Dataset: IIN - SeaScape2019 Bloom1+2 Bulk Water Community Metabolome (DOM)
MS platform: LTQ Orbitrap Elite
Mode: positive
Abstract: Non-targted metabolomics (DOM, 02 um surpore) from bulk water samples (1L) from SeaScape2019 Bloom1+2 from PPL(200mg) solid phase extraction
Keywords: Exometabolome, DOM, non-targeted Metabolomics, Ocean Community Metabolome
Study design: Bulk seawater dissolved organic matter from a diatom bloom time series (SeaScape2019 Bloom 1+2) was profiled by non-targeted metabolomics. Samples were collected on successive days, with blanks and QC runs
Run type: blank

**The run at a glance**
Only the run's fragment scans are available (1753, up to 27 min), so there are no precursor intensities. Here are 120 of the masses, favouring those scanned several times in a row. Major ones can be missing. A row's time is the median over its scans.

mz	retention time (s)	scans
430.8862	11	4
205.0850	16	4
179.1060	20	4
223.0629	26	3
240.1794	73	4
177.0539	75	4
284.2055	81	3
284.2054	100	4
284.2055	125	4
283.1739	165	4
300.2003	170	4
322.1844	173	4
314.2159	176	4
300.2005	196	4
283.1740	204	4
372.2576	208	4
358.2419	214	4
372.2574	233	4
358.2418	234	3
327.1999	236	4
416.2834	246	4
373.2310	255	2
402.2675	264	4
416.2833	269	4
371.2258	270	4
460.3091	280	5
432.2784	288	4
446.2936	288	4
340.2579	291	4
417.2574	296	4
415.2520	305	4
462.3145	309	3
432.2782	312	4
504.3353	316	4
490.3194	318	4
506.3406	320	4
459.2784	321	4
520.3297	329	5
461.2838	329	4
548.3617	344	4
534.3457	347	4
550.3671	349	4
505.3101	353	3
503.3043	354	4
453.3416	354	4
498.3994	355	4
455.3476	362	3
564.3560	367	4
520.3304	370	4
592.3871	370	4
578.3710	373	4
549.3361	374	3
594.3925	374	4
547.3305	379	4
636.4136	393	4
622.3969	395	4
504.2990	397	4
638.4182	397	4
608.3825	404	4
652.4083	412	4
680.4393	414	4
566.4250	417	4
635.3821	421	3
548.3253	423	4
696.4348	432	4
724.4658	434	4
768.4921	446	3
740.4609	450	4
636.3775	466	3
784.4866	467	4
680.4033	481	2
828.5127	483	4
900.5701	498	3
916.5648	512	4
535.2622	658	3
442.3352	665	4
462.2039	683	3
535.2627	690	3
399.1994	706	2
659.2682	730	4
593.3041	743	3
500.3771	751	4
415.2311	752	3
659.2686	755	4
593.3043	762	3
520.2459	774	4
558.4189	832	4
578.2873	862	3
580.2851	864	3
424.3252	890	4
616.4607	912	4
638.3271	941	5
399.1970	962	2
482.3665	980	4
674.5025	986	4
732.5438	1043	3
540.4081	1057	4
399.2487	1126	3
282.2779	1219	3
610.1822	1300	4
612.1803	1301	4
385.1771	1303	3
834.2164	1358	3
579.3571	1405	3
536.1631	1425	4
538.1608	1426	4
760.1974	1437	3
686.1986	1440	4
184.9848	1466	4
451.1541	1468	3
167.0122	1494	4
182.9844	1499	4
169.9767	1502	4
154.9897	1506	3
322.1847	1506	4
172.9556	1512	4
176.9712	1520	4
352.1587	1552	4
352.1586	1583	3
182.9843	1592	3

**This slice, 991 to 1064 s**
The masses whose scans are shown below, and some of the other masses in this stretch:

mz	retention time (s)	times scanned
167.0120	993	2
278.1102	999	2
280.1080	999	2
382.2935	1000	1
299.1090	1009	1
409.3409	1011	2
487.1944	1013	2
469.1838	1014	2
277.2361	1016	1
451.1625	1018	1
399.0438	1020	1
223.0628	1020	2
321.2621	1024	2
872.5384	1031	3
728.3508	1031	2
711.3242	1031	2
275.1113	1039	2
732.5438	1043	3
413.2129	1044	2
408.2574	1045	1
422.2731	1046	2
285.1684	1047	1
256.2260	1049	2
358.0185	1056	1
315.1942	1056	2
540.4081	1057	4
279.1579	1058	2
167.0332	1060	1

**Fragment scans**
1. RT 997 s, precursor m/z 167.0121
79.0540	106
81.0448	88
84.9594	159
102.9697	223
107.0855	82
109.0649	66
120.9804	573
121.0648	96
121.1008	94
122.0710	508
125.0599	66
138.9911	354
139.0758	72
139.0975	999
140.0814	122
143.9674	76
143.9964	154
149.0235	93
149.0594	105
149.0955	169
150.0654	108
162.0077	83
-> No annotation.

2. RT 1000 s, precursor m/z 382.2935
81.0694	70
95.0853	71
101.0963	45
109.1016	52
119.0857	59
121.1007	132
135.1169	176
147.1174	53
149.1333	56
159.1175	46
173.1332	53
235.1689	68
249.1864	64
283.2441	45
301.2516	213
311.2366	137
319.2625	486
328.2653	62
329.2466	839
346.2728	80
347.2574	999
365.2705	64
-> The ion is C22H40NO4+.
Fragment ions:
347.2574 = C22H35O3+ (H2O + NH3 lost)
346.2728 = C22H36NO2+ (2 H2O lost)
329.2466 = C22H33O2+ (2 H2O + NH3 lost)
319.2625 = C21H35O2+ (CH5NO2 lost)
311.2366 = C22H31O+
301.2516 = C21H33O+
235.1689 = C15H23O2+
147.1174 = C11H15+
135.1169 = C10H15+
121.1007 = C9H13+
119.0857 = C9H11+
109.1016 = C8H13+
101.0963 = C6H13O+
95.0853 = C7H11+
81.0694 = C6H9+

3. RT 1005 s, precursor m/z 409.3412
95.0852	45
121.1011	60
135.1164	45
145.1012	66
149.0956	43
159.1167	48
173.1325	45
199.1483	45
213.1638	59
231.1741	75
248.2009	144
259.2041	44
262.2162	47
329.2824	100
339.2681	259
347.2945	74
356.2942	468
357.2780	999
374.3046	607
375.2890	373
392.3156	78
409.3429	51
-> Tentative composition C24H45N2O3+. Much of the strong signal is not assigned to this ion.

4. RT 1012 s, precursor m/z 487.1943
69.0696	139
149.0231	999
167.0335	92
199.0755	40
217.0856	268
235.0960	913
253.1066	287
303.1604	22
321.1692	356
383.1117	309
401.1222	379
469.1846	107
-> The ion is C26H31O9+.
Fragment ions:
469.1846 = C26H29O8+ (H2O lost)
401.1222 = C21H21O8+ (C5H10O lost)
383.1117 = C21H19O7+
321.1692 = C18H25O5+
253.1066 = C13H17O5+
235.0960 = C13H15O4+
217.0856 = C13H13O3+
199.0755 = C13H11O2+
167.0335 = C8H7O4+
149.0231 = C8H5O3+
69.0696 = C5H9+

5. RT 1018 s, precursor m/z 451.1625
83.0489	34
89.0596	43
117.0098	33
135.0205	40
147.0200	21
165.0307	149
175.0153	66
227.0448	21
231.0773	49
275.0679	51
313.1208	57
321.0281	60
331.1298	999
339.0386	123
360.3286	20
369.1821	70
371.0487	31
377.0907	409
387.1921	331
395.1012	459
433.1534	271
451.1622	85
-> Formula candidates: C24H29NaO5P+ 0.13. Mass differences fit H2O to 433.1534, C4H8 to 395.1012.

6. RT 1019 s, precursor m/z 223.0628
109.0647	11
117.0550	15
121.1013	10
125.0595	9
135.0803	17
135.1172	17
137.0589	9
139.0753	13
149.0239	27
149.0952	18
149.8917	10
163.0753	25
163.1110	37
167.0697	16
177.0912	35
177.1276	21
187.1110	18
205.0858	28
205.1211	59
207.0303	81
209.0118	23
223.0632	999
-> Fragments with one fitting formula: 135.0803 C9H11O+, 109.0647 C7H9O+.

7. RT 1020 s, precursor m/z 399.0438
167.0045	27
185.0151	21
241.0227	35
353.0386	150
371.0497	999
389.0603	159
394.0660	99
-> Formula candidates: C10H15N4O11S+ 0.19; C14H17NaO10P+ 0.13. Mass differences fit CO to 371.0497, CH2O2 to 353.0386.

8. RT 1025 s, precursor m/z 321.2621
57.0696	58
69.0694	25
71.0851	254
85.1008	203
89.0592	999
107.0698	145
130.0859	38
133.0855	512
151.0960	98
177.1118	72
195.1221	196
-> Likely formula C17H36O5 ([M+H]+, ion C17H37O5+).
Fragment ions:
195.1221 = C8H19O5+
151.0960 = C6H15O4+
107.0698 = C4H11O3+
85.1008 = C6H13+
71.0851 = C5H11+
57.0696 = C4H9+

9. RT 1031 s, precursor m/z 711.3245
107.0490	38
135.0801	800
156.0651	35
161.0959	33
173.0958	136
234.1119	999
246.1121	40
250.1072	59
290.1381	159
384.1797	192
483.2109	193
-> Tentative composition C41H47N2O9+.
Fragment ions:
483.2109 = C26H31N2O7+
384.1797 = C22H26NO5+
290.1381 = C16H20NO4+
250.1072 = C13H16NO4+
246.1121 = C14H16NO3+
234.1119 = C13H16NO3+
173.0958 = C12H13O+
135.0801 = C9H11O+

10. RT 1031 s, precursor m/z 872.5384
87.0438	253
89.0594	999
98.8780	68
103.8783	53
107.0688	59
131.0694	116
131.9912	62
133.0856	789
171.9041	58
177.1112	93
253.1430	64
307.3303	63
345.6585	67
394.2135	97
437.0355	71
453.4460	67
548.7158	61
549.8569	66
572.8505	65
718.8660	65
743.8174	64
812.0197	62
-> Tentatively OCCOCCOCCOCCOCCOCCOCCOCCOCCOCCOCCOCCOCCOCCOCCOCCOCCOCCOCCO or a related isomer (C38H78O20, [M+NH4]+).
Structure candidates for C38H78O20 [M+NH4]+, most likely first:
0.41 OCCOCCOCCOCCOCCOCCOCCOCCOCCOCCOCCOCCOCCOCCOCCOCCOCCOCCOCCO
0.59 none of these
Fragment ions:
253.1430 = C14H21O4+
177.1112 = C8H17O4+
133.0856 = C6H13O3+
131.0694 = C6H11O3+
89.0594 = C4H9O2+
87.0438 = C4H7O2+

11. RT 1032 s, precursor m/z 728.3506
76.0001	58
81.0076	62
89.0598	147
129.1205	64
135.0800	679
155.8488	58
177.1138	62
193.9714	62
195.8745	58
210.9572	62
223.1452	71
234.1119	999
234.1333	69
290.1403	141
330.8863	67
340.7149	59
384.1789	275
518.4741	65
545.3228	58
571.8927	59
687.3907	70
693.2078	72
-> Tentative composition C41H50N3O9+.
Fragment ions:
384.1789 = C22H26NO5+
290.1403 = C19H18N2O+•
234.1333 = C10H20NO5+
234.1119 = C13H16NO3+
135.0800 = C9H11O+
81.0076 = C3HN2O+

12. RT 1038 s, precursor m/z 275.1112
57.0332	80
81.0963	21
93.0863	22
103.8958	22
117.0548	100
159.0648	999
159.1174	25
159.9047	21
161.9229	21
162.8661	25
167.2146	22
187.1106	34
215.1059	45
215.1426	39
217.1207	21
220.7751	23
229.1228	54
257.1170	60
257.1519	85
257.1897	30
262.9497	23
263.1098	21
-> Tentative composition C12H19O7+.
Structure candidates for C12H18O7 [M+H]+, most likely first:
0.09 2,3-diacetyloxypropyl 4-oxopentanoate, CC(=O)CCC(=O)OCC(COC(C)=O)OC(C)=O
0.08 CC(=O)CCC(=O)OC(COC(C)=O)COC(C)=O (in silico)
0.83 none of these
Fragment ions:
159.0648 = C7H11O4+
117.0548 = C5H9O3+
57.0332 = C3H5O+

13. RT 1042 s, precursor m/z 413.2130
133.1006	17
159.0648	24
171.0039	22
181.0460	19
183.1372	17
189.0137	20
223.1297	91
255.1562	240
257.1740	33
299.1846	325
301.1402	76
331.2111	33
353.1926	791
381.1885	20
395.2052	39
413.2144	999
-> Likely formula C19H34O8 ([M+Na]+, ion C19H34NaO8+).
Structure candidates for C19H34O8 [M+Na]+, most likely first:
0.16 COC(CCCCCCCCC(=O)OC(COC(C)=O)COC(C)=O)OC (in silico)
0.03 COC(CCCCCCCCC(=O)OCC(COC(C)=O)OC(C)=O)OC (in silico)
0.81 none of these
Fragment ions:
413.2144 = precursor
353.1926 = C17H30NaO6+ (C2H4O2 lost)
331.2111 = C17H31O6+ (C2H3NaO2 lost)
299.1846 = C16H27O5+
257.1740 = C14H25O4+
255.1562 = C12H24NaO4+
223.1297 = C11H20NaO3+

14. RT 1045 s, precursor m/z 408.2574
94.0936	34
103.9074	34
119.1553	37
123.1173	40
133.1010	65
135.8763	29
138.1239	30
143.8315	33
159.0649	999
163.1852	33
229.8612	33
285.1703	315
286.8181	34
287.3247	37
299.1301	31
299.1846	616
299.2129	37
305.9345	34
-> Elutes with scan 13, and the two masses fit one molecule, C19H34O8, as [M+Na]+ there and [M+NH4]+ here. The ion is then C19H38NO8+.
Fragment ions:
299.1846 = C16H27O5+
159.0649 = C7H11O4+
133.1010 = C10H13+
123.1173 = C9H15+

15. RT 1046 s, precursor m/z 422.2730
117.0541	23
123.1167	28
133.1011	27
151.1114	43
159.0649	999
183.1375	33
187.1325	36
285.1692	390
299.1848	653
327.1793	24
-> Formula candidates: C20H40NO8+ 0.16. Fragments with one fitting formula: 159.0649 C7H11O4+.

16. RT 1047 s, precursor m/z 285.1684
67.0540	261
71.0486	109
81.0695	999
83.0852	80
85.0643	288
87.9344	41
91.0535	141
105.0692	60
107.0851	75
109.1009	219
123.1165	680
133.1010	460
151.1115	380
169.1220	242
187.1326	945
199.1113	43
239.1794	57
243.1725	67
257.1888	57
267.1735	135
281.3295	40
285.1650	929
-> Formula candidates: C15H25O5+ 0.82. If C15H25O5+: assigned product ions: 199.1113 C14H15O+, 187.1326 C10H19O3+, 169.1220 C10H17O2+, 151.1115 C10H15O+, 133.1010 C10H13+, 123.1165 C9H15+, 109.1009 C8H13+, 107.0851 C8H11+, 105.0692 C8H9+, 91.0535 C7H7+, 85.0643 C5H9O+, 83.0852 C6H11+, 81.0695 C6H9+, 71.0486 C4H7O+, 67.0540 C5H7+. Mass differences fit C6H10O5 to 123.1165.

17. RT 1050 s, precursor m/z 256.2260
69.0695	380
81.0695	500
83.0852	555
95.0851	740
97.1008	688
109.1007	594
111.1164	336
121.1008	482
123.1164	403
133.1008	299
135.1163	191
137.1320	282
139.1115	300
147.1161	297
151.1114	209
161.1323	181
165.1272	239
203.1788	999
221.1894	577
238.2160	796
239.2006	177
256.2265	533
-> The ion is C15H30NO2+.
Fragment ions:
256.2265 = precursor
239.2006 = C15H27O2+ (NH3 lost)
238.2160 = C15H28NO+ (H2O lost)
221.1894 = C15H25O+ (H2O + NH3 lost)
203.1788 = C15H23+ (2 H2O + NH3 lost)
161.1323 = C12H17+
139.1115 = C9H15O+
137.1320 = C10H17+
135.1163 = C10H15+
133.1008 = C10H13+
123.1164 = C9H15+
121.1008 = C9H13+
111.1164 = C8H15+
109.1007 = C8H13+
97.1008 = C7H13+
95.0851 = C7H11+
83.0852 = C6H11+
81.0695 = C6H9+
69.0695 = C5H9+

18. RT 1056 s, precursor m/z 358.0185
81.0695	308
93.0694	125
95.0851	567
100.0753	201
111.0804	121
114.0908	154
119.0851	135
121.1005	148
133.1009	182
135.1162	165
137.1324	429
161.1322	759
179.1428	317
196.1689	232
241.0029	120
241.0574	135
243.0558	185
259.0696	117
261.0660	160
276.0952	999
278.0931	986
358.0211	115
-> Fragments with one fitting formula: 137.1324 C10H17+, 135.1162 C10H15+, 133.1009 C10H13+, 121.1005 C9H13+, 119.0851 C9H11+, 114.0908 C6H12NO+, 111.0804 C7H11O+, 100.0753 C5H10NO+, 95.0851 C7H11+, 93.0694 C7H9+, 81.0695 C6H9+.

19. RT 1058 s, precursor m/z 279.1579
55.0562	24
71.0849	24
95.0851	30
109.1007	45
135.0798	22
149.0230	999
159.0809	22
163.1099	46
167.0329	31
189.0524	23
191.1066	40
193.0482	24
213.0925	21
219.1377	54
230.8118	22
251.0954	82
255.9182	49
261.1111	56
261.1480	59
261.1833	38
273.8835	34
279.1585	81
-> Likely formula C16H22O4 ([M+H]+, ion C16H23O4+).
Structure candidates for C16H22O4 [M+H]+, most likely first:
0.18 Octyl hydrogen phthalate, CCCCCCCCOC(=O)c1ccccc1C(=O)O
0.05 Diisobutyl phthalate, CC(C)COC(=O)c1ccccc1C(=O)OCC(C)C
0.04 Dibutyl phthalate, CCCCOC(=O)c1ccccc1C(=O)OCCCC
0.73 none of these
Fragment ions:
279.1585 = precursor
261.1480 = C16H21O3+ (H2O lost)
219.1377 = C14H19O2+ (C2H4O2 lost)
191.1066 = C12H15O2+ (C4H8O2 lost)
149.0230 = C8H5O3+
109.1007 = C8H13+

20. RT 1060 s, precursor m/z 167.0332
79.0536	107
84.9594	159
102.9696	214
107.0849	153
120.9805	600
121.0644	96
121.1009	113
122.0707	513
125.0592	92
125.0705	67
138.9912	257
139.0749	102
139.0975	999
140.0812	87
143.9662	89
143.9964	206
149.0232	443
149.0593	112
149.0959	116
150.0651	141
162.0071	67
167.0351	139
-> Tentative composition C8H7O4+. The call may need more than this one scan.

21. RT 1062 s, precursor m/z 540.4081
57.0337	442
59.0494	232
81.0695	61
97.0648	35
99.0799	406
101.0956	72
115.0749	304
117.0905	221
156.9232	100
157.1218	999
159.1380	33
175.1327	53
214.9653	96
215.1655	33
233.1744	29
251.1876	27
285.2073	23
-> Likely formula C27H54O9 ([M+NH4]+, ion C27H58NO9+).
Structure candidates for C27H54O9 [M+NH4]+, most likely first:
0.19 C=CCOCC(C)OCC(C)OCC(C)OCC(C)OCC(C)OCC(C)OCC(C)OCC(C)O (in silico)
0.03 C=CCOC(C)COC(C)COC(C)COC(C)COC(C)COC(C)COC(C)COC(C)CO (in silico)
0.78 none of these
Fragment ions:
175.1327 = C9H19O3+
157.1218 = C9H17O2+
117.0905 = C6H13O2+
115.0749 = C6H11O2+
101.0956 = C6H13O+
99.0799 = C6H11O+
81.0695 = C6H9+
59.0494 = C3H7O+
57.0337 = C3H5O+

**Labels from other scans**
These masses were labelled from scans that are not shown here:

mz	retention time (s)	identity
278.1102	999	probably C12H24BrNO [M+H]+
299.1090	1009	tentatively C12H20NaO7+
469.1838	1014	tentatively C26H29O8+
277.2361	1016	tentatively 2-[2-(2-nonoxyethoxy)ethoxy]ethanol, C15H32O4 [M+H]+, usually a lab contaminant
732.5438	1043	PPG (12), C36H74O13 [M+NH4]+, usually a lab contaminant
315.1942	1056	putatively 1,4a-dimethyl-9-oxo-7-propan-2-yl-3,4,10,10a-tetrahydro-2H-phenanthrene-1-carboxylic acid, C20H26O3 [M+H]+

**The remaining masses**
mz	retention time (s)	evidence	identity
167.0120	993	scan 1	unknown
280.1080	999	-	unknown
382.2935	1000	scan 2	C22H40NO4+
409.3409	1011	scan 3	tentatively C24H45N2O3+ (the spectrum may be mixed)
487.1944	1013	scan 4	C26H31O9+
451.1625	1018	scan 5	unknown
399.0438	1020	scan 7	unknown
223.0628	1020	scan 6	unknown
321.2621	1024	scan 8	probably C17H36O5 [M+H]+
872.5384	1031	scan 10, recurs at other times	tentatively OCCOCCOCCOCCOCCOCCOCCOCCOCCOCCOCCOCCOCCOCCOCCOCCOCCOCCOCCO or an isomer, C38H78O20 [M+NH4]+, usually a lab contaminant (perhaps background, or a peak's tail)
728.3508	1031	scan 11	tentatively C41H50N3O9+
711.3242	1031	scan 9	tentatively C41H47N2O9+
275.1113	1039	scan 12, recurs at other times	tentatively C12H19O7+ (perhaps background, or a peak's tail)
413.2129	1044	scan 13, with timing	probably [M+Na]+ of the molecule that gives 408.2574 (C19H34O8)
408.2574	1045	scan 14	probably C19H34O8 [M+NH4]+
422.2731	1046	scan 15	unknown
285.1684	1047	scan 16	unknown
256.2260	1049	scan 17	C15H30NO2+
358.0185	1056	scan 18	unknown
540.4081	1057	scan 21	probably C27H54O9 [M+NH4]+
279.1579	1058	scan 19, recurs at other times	probably C16H22O4 [M+H]+ (perhaps background, or a peak's tail)
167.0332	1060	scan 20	tentatively C8H7O4+

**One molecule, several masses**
- At 1045 s, 2 masses probably come from one molecule, C19H34O8: 408.2574 [M+NH4]+ and 413.2129 [M+Na]+.